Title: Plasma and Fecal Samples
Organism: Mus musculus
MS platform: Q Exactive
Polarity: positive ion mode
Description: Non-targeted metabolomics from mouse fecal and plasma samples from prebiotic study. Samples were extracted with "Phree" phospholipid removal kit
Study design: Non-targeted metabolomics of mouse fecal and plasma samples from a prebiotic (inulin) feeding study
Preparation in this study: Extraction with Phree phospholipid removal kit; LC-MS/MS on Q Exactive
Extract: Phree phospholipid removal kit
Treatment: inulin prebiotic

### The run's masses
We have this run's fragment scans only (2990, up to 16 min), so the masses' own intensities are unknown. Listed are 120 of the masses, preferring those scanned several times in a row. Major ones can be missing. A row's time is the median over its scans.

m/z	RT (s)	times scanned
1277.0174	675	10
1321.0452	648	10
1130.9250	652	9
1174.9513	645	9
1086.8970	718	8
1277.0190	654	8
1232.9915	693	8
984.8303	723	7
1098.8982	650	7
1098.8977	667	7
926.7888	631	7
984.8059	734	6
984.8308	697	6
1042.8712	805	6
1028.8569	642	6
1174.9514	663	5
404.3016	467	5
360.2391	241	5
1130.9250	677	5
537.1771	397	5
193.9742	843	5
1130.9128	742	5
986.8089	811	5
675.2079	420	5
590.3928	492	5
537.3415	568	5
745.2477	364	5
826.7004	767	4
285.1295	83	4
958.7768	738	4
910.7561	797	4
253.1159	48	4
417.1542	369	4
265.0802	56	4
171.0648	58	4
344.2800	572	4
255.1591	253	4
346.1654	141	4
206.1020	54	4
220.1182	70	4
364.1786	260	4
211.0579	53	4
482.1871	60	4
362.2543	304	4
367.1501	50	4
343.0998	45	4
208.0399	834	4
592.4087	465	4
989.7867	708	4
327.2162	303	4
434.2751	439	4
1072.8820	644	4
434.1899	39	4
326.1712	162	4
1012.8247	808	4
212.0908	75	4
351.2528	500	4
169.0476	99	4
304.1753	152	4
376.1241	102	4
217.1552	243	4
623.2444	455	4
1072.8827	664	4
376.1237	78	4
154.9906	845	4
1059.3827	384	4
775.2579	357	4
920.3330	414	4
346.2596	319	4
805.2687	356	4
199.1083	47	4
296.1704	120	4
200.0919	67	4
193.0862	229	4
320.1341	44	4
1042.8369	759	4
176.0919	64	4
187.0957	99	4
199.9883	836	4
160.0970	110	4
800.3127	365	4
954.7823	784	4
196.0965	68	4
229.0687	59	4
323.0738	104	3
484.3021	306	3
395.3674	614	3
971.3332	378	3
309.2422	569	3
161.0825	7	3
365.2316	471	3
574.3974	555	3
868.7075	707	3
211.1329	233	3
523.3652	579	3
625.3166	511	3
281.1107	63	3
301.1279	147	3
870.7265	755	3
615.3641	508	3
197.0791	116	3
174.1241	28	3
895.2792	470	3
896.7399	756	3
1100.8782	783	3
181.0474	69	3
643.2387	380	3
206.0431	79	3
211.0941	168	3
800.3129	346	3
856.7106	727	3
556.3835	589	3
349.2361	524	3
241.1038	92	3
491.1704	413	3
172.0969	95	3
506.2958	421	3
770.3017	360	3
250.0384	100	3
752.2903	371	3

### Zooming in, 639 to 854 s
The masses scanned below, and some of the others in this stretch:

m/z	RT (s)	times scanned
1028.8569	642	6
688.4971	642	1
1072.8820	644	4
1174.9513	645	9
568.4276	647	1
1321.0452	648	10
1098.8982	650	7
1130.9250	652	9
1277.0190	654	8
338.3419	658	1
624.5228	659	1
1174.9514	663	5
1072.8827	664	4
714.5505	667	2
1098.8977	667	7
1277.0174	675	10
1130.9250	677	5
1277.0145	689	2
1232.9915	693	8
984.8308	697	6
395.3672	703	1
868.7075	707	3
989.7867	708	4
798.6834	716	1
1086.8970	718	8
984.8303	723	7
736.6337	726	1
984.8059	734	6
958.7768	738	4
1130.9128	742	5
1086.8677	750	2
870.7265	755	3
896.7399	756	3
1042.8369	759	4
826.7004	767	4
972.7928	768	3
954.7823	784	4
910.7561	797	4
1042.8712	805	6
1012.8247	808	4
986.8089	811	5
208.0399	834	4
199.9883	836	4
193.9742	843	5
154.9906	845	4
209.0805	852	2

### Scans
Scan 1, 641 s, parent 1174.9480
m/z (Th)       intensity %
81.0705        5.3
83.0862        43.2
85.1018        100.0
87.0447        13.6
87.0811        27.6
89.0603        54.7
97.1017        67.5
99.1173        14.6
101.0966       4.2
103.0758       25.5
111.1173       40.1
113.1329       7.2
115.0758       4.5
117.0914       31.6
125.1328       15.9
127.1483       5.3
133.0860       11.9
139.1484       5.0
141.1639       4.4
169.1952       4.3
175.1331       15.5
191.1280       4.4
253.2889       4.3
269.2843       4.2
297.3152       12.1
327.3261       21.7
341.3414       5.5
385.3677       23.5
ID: Fragments with one fitting formula: 111.1173 C8H15+, 97.1017 C7H13+, 89.0603 C4H9O2+, 85.1018 C6H13+, 83.0862 C6H11+. Commonly read as 89.0603 (polyethylene glycol unit), though other structures fit.

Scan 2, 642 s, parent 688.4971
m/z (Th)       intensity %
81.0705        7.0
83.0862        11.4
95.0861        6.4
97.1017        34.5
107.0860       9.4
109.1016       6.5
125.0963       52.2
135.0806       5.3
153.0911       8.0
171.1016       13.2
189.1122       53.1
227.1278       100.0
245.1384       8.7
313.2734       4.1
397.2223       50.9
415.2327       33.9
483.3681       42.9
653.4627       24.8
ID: Mass differences fit H2O + NH3 to 653.4627. Best ion formula, uncertain: C37H70NO10+.

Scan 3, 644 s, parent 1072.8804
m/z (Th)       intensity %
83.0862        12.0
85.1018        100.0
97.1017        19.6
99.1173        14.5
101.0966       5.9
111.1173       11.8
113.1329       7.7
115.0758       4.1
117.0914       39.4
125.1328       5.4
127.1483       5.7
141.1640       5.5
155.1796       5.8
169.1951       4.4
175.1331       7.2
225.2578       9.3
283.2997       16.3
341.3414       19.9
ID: Fragments with one fitting formula: 117.0914 C6H13O2+, 99.1173 C7H15+, 97.1017 C7H13+, 85.1018 C6H13+, 83.0862 C6H11+.

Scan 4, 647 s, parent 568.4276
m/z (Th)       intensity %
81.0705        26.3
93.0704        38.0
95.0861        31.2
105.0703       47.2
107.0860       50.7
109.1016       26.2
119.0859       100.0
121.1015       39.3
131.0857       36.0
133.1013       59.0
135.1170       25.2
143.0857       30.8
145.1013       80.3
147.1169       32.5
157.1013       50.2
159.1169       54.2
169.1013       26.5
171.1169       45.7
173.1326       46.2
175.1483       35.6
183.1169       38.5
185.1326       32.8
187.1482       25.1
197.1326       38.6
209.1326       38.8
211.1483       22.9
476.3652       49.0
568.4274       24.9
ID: Fragments with one fitting formula: 159.1169 C12H15+, 145.1013 C11H13+, 133.1013 C10H13+, 119.0859 C9H11+, 107.0860 C8H11+. Candidate ion formulas, none certain: C36H59NO2P+, score 0.14.

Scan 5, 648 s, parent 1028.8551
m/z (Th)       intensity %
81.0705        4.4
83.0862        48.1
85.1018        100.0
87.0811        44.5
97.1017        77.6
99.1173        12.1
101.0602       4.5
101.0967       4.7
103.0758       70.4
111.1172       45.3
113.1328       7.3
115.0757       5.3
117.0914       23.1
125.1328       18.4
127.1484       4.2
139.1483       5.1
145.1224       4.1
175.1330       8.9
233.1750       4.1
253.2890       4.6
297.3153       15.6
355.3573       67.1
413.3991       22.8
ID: Fragments with one fitting formula: 111.1172 C8H15+, 103.0758 C5H11O2+, 97.1017 C7H13+, 85.1018 C6H13+, 83.0862 C6H11+.

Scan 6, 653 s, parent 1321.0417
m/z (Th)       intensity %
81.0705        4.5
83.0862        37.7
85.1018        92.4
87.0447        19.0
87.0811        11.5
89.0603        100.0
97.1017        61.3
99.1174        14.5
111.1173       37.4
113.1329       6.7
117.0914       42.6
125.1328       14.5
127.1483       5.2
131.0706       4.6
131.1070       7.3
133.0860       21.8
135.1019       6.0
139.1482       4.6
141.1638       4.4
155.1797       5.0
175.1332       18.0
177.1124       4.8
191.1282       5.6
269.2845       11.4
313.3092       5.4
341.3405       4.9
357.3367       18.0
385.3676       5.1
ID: Fragments with one fitting formula: 117.0914 C6H13O2+, 97.1017 C7H13+, 89.0603 C4H9O2+, 85.1018 C6H13+, 83.0862 C6H11+. Commonly read as 89.0603 (polyethylene glycol unit), though other structures fit.

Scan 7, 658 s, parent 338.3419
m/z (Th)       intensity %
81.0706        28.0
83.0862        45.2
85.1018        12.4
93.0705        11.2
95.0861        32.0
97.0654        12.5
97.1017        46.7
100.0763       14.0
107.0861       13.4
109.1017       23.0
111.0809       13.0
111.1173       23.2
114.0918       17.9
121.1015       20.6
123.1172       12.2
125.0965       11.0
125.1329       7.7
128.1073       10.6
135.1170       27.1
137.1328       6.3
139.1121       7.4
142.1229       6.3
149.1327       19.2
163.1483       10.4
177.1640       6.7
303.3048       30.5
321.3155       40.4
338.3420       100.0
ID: Mass differences fit NH3 to 321.3155, H2O + NH3 to 303.3048. C22H44NO+; most likely C22H43NO as [M+H]+. No structure assigned. Class: Fatty Acyls.

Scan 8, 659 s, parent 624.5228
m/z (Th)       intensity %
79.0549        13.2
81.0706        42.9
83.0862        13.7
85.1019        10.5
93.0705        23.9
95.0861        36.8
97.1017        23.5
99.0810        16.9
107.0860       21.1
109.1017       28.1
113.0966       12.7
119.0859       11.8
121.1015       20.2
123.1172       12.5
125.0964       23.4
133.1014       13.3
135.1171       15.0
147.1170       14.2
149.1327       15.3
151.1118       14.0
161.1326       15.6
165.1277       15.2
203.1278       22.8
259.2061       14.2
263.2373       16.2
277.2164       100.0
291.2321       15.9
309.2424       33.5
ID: C37H70NO6+; most likely C37H66O6 as [M+NH4]+. No structure assigned.

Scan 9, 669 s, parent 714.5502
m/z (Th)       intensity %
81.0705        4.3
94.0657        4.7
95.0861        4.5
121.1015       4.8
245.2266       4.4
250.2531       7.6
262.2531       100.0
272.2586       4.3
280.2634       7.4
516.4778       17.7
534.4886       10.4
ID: Mass differences fit C6H12O6 to 534.4886. A weak lead: HexCer 34:2;O3, C40H75NO9, [M+H]+.

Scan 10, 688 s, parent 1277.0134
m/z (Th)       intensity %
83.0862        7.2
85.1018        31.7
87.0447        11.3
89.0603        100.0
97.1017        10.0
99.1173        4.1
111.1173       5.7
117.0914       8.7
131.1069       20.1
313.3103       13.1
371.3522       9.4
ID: Fragments with one fitting formula: 131.1069 C7H15O2+, 97.1017 C7H13+, 89.0603 C4H9O2+, 87.0447 C4H7O2+, 85.1018 C6H13+. Commonly read as 89.0603 (polyethylene glycol unit), though other structures fit.

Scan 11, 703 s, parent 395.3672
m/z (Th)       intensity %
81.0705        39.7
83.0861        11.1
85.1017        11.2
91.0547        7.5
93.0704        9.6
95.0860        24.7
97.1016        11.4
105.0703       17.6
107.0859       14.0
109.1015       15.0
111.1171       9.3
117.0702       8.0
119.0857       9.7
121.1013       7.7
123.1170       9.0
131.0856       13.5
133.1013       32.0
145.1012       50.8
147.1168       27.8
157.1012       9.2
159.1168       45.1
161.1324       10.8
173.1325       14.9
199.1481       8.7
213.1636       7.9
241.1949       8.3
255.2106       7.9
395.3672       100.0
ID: Best ion formula, uncertain: C29H47+.
Ranked candidates: 0.19 Ikshusterol, CCC(CCC(C)C1CCC2C3C(O)C=C4CC(O)CCC4(C)C3CCC12C)C(C)C as [M+H-2H2O]+ | 0.04 Stigmast-4-ene-3,6-diol, CCC(CCC(C)C1CCC2C3CC(O)C4=CC(O)CCC4(C)C3CCC12C)C(C)C as [M+H-2H2O]+ | 0.04 CCC(CCC(C)C1CCC2C3C=CC4=CC=CCC4(C)C3CCC12C)C(C)C as [M+H]+ | 0.73 other

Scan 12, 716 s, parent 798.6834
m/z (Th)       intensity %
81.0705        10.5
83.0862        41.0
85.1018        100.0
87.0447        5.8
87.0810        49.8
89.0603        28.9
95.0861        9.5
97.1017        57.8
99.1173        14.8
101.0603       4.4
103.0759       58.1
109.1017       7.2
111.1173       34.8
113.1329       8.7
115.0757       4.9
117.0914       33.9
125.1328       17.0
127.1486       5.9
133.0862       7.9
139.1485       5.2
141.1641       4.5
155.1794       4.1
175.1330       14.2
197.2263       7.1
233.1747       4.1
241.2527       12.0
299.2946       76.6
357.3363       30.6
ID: Fragments with one fitting formula: 103.0759 C5H11O2+, 97.1017 C7H13+, 87.0810 C5H11O+, 85.1018 C6H13+, 83.0862 C6H11+.

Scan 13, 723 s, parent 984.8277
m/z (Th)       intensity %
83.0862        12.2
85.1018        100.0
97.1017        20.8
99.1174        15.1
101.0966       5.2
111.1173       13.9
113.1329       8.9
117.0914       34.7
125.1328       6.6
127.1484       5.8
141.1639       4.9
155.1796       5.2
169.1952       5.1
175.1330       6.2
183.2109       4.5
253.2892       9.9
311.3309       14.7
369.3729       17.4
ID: C54H114NO13+; most likely C54H110O13 as [M+NH4]+. No structure assigned.
Ranked candidates for C54H110O13 [M+NH4]+: 0.16 CCCCCCCCCCCCCCCCCCOCC(C)OCC(C)OCC(C)OCC(C)OCC(C)OCC(C)OCC(C)OCC(C)OCC(C)OCC(C)OCC(C)OCC(C)O (in silico) | 0.84 other

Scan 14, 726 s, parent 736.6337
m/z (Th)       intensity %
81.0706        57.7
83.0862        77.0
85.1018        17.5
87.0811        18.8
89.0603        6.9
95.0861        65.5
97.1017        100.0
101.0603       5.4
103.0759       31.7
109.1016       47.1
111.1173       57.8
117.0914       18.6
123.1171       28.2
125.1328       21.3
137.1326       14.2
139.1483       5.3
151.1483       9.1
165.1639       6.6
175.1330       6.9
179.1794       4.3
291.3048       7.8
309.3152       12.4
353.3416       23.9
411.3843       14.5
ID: Fragments with one fitting formula: 111.1173 C8H15+, 97.1017 C7H13+, 95.0861 C7H11+, 83.0862 C6H11+, 81.0706 C6H9+. Candidate ion formulas, none certain: C40H87N3O6P+, score 0.29.

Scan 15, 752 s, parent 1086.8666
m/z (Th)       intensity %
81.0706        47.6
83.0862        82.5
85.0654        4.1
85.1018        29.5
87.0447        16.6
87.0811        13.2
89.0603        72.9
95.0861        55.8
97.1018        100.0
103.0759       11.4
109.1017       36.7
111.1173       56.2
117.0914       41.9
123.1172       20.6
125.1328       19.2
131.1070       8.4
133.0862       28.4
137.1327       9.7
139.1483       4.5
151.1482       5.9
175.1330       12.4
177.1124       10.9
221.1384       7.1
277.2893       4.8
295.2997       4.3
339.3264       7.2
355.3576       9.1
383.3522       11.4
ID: Fragments with one fitting formula: 111.1173 C8H15+, 97.1018 C7H13+, 95.0861 C7H11+, 89.0603 C4H9O2+, 83.0862 C6H11+. Commonly read as 89.0603 (polyethylene glycol unit), though other structures fit.

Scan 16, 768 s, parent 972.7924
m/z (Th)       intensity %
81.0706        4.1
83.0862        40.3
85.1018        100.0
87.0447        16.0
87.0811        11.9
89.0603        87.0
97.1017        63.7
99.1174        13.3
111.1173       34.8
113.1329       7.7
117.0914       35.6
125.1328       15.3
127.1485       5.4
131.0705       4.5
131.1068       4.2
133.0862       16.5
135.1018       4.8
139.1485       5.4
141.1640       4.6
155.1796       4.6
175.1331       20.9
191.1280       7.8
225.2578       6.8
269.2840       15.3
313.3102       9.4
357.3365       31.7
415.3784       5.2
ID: Fragments with one fitting formula: 117.0914 C6H13O2+, 97.1017 C7H13+, 89.0603 C4H9O2+, 85.1018 C6H13+, 83.0862 C6H11+. Commonly read as 89.0603 (polyethylene glycol unit), though other structures fit.

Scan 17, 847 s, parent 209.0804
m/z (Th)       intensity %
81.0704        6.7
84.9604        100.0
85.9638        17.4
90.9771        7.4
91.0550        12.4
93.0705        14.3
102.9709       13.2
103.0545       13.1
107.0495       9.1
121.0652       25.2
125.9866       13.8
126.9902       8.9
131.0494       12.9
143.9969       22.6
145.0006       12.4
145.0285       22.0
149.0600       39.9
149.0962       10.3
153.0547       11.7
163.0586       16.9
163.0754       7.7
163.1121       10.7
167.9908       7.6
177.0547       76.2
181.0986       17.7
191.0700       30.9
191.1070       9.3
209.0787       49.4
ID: Mass differences fit H2O to 191.0700, CH4O to 177.0547, C2H4O2 to 149.0600. Ion formula C11H13O4+; adduct and structure open.

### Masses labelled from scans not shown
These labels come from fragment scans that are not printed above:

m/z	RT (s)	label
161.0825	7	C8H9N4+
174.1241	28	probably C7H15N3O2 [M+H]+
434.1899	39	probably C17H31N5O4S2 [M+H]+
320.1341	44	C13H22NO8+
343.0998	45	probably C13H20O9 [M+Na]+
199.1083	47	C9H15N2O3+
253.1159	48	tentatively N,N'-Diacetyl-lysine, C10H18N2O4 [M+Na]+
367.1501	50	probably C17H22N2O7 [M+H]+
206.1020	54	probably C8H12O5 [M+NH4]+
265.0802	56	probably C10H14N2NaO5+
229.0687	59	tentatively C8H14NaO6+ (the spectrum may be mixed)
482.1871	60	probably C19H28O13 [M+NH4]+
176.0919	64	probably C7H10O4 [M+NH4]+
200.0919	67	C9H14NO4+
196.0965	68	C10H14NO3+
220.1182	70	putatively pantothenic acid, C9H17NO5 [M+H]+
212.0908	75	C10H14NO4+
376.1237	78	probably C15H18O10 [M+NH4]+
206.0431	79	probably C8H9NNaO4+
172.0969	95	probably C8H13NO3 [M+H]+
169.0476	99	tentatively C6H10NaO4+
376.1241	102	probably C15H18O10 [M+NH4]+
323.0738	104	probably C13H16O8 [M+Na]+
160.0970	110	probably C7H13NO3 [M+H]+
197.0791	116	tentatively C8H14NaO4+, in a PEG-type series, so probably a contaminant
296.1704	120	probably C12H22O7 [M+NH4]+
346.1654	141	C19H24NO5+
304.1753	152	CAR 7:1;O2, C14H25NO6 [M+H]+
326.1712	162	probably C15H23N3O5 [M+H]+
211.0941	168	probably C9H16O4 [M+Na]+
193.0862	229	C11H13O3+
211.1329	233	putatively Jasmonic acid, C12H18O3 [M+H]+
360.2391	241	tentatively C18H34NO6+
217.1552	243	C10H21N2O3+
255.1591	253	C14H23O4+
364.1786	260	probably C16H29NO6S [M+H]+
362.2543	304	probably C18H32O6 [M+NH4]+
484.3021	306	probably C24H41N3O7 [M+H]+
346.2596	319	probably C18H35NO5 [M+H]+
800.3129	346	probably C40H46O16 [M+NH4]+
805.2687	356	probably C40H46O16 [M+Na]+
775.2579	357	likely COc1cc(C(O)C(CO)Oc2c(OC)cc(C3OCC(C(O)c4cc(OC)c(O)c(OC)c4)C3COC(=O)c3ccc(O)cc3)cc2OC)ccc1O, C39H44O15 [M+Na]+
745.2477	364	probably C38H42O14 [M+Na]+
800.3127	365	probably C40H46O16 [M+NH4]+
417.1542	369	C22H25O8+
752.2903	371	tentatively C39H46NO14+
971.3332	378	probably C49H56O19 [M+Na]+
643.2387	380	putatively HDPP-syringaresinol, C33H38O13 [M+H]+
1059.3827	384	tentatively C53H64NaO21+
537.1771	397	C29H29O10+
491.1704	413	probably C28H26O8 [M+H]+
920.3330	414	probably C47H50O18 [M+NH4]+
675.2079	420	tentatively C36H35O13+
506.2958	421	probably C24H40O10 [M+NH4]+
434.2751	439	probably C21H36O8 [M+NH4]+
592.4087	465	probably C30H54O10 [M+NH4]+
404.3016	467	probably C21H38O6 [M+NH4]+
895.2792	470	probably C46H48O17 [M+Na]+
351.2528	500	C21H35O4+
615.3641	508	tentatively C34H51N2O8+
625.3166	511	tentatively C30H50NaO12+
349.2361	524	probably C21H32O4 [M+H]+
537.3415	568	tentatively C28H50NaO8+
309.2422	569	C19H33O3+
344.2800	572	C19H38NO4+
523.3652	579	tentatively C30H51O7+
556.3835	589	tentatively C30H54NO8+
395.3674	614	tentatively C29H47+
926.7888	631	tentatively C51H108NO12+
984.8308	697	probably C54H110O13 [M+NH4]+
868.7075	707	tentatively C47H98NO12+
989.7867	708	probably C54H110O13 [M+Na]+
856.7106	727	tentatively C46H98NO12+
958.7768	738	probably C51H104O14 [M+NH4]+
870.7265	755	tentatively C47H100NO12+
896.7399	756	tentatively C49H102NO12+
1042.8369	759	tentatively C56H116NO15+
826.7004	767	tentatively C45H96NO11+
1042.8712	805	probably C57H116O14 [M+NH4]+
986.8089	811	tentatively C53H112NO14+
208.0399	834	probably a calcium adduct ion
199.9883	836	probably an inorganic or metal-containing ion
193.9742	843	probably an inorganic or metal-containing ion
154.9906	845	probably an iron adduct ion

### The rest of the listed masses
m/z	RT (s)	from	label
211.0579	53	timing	probably [M+Na]+ of the molecule that gives 206.1020 (C8H12O5)
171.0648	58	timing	probably [M+H-H2O]+ of the molecule that gives 206.1020 (C8H12O5)
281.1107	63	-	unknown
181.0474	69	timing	probably [M+Na]+ of the molecule that gives 176.0919 (C7H10O4)
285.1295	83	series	likely a PEG-type polymer or detergent, in a series 44.026 Da apart in neutral mass
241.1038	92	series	likely a PEG-type polymer or detergent, in a series 44.026 Da apart in neutral mass
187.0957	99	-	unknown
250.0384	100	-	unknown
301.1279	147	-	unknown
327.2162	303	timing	probably [M+H-H2O]+ of the molecule that gives 362.2543 (C18H32O6)
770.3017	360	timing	probably [M+NH4]+ of the molecule that gives 775.2579 (C39H44O15)
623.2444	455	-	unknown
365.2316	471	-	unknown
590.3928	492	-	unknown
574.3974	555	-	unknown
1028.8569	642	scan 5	unknown
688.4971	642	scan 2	tentatively C37H70NO10+
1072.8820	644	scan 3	unknown
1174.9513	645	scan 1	unknown
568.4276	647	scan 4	unknown
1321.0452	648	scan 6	unknown
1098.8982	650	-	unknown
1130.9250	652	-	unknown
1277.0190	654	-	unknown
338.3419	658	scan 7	probably C22H43NO [M+H]+
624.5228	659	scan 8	probably C37H66O6 [M+NH4]+
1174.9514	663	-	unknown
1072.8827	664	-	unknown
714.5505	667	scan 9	tentatively HexCer 34:2;O3, C40H75NO9 [M+H]+
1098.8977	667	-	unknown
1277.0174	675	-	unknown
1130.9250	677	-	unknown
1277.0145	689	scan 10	unknown
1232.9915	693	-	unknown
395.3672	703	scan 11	tentatively C29H47+
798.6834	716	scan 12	unknown
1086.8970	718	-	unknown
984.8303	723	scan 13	probably C54H110O13 [M+NH4]+
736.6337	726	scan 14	unknown
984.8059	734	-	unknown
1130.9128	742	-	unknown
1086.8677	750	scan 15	unknown
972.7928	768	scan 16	unknown
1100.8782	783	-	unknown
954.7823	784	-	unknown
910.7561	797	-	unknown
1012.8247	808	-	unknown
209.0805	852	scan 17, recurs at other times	C11H13O4+ (perhaps background, or a peak's tail)

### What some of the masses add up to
- At 54 s, 3 masses probably come from one molecule, C8H12O5: 206.1020 [M+NH4]+, 211.0579 [M+Na]+ and 171.0648 [M+H-H2O]+.
- At 64 s, 2 masses probably come from one molecule, C7H10O4: 176.0919 [M+NH4]+ and 181.0474 [M+Na]+.
- At 304 s, 2 masses probably come from one molecule, C18H32O6: 362.2543 [M+NH4]+ and 327.2162 [M+H-H2O]+.
- At 357 s, 2 masses probably come from one molecule, likely COc1cc(C(O)C(CO)Oc2c(OC)cc(C3OCC(C(O)c4cc(OC)c(O)c(OC)c4)C3COC(=O)c3ccc(O)cc3)cc2OC)ccc1O (C39H44O15): 775.2579 [M+Na]+ and 770.3017 [M+NH4]+.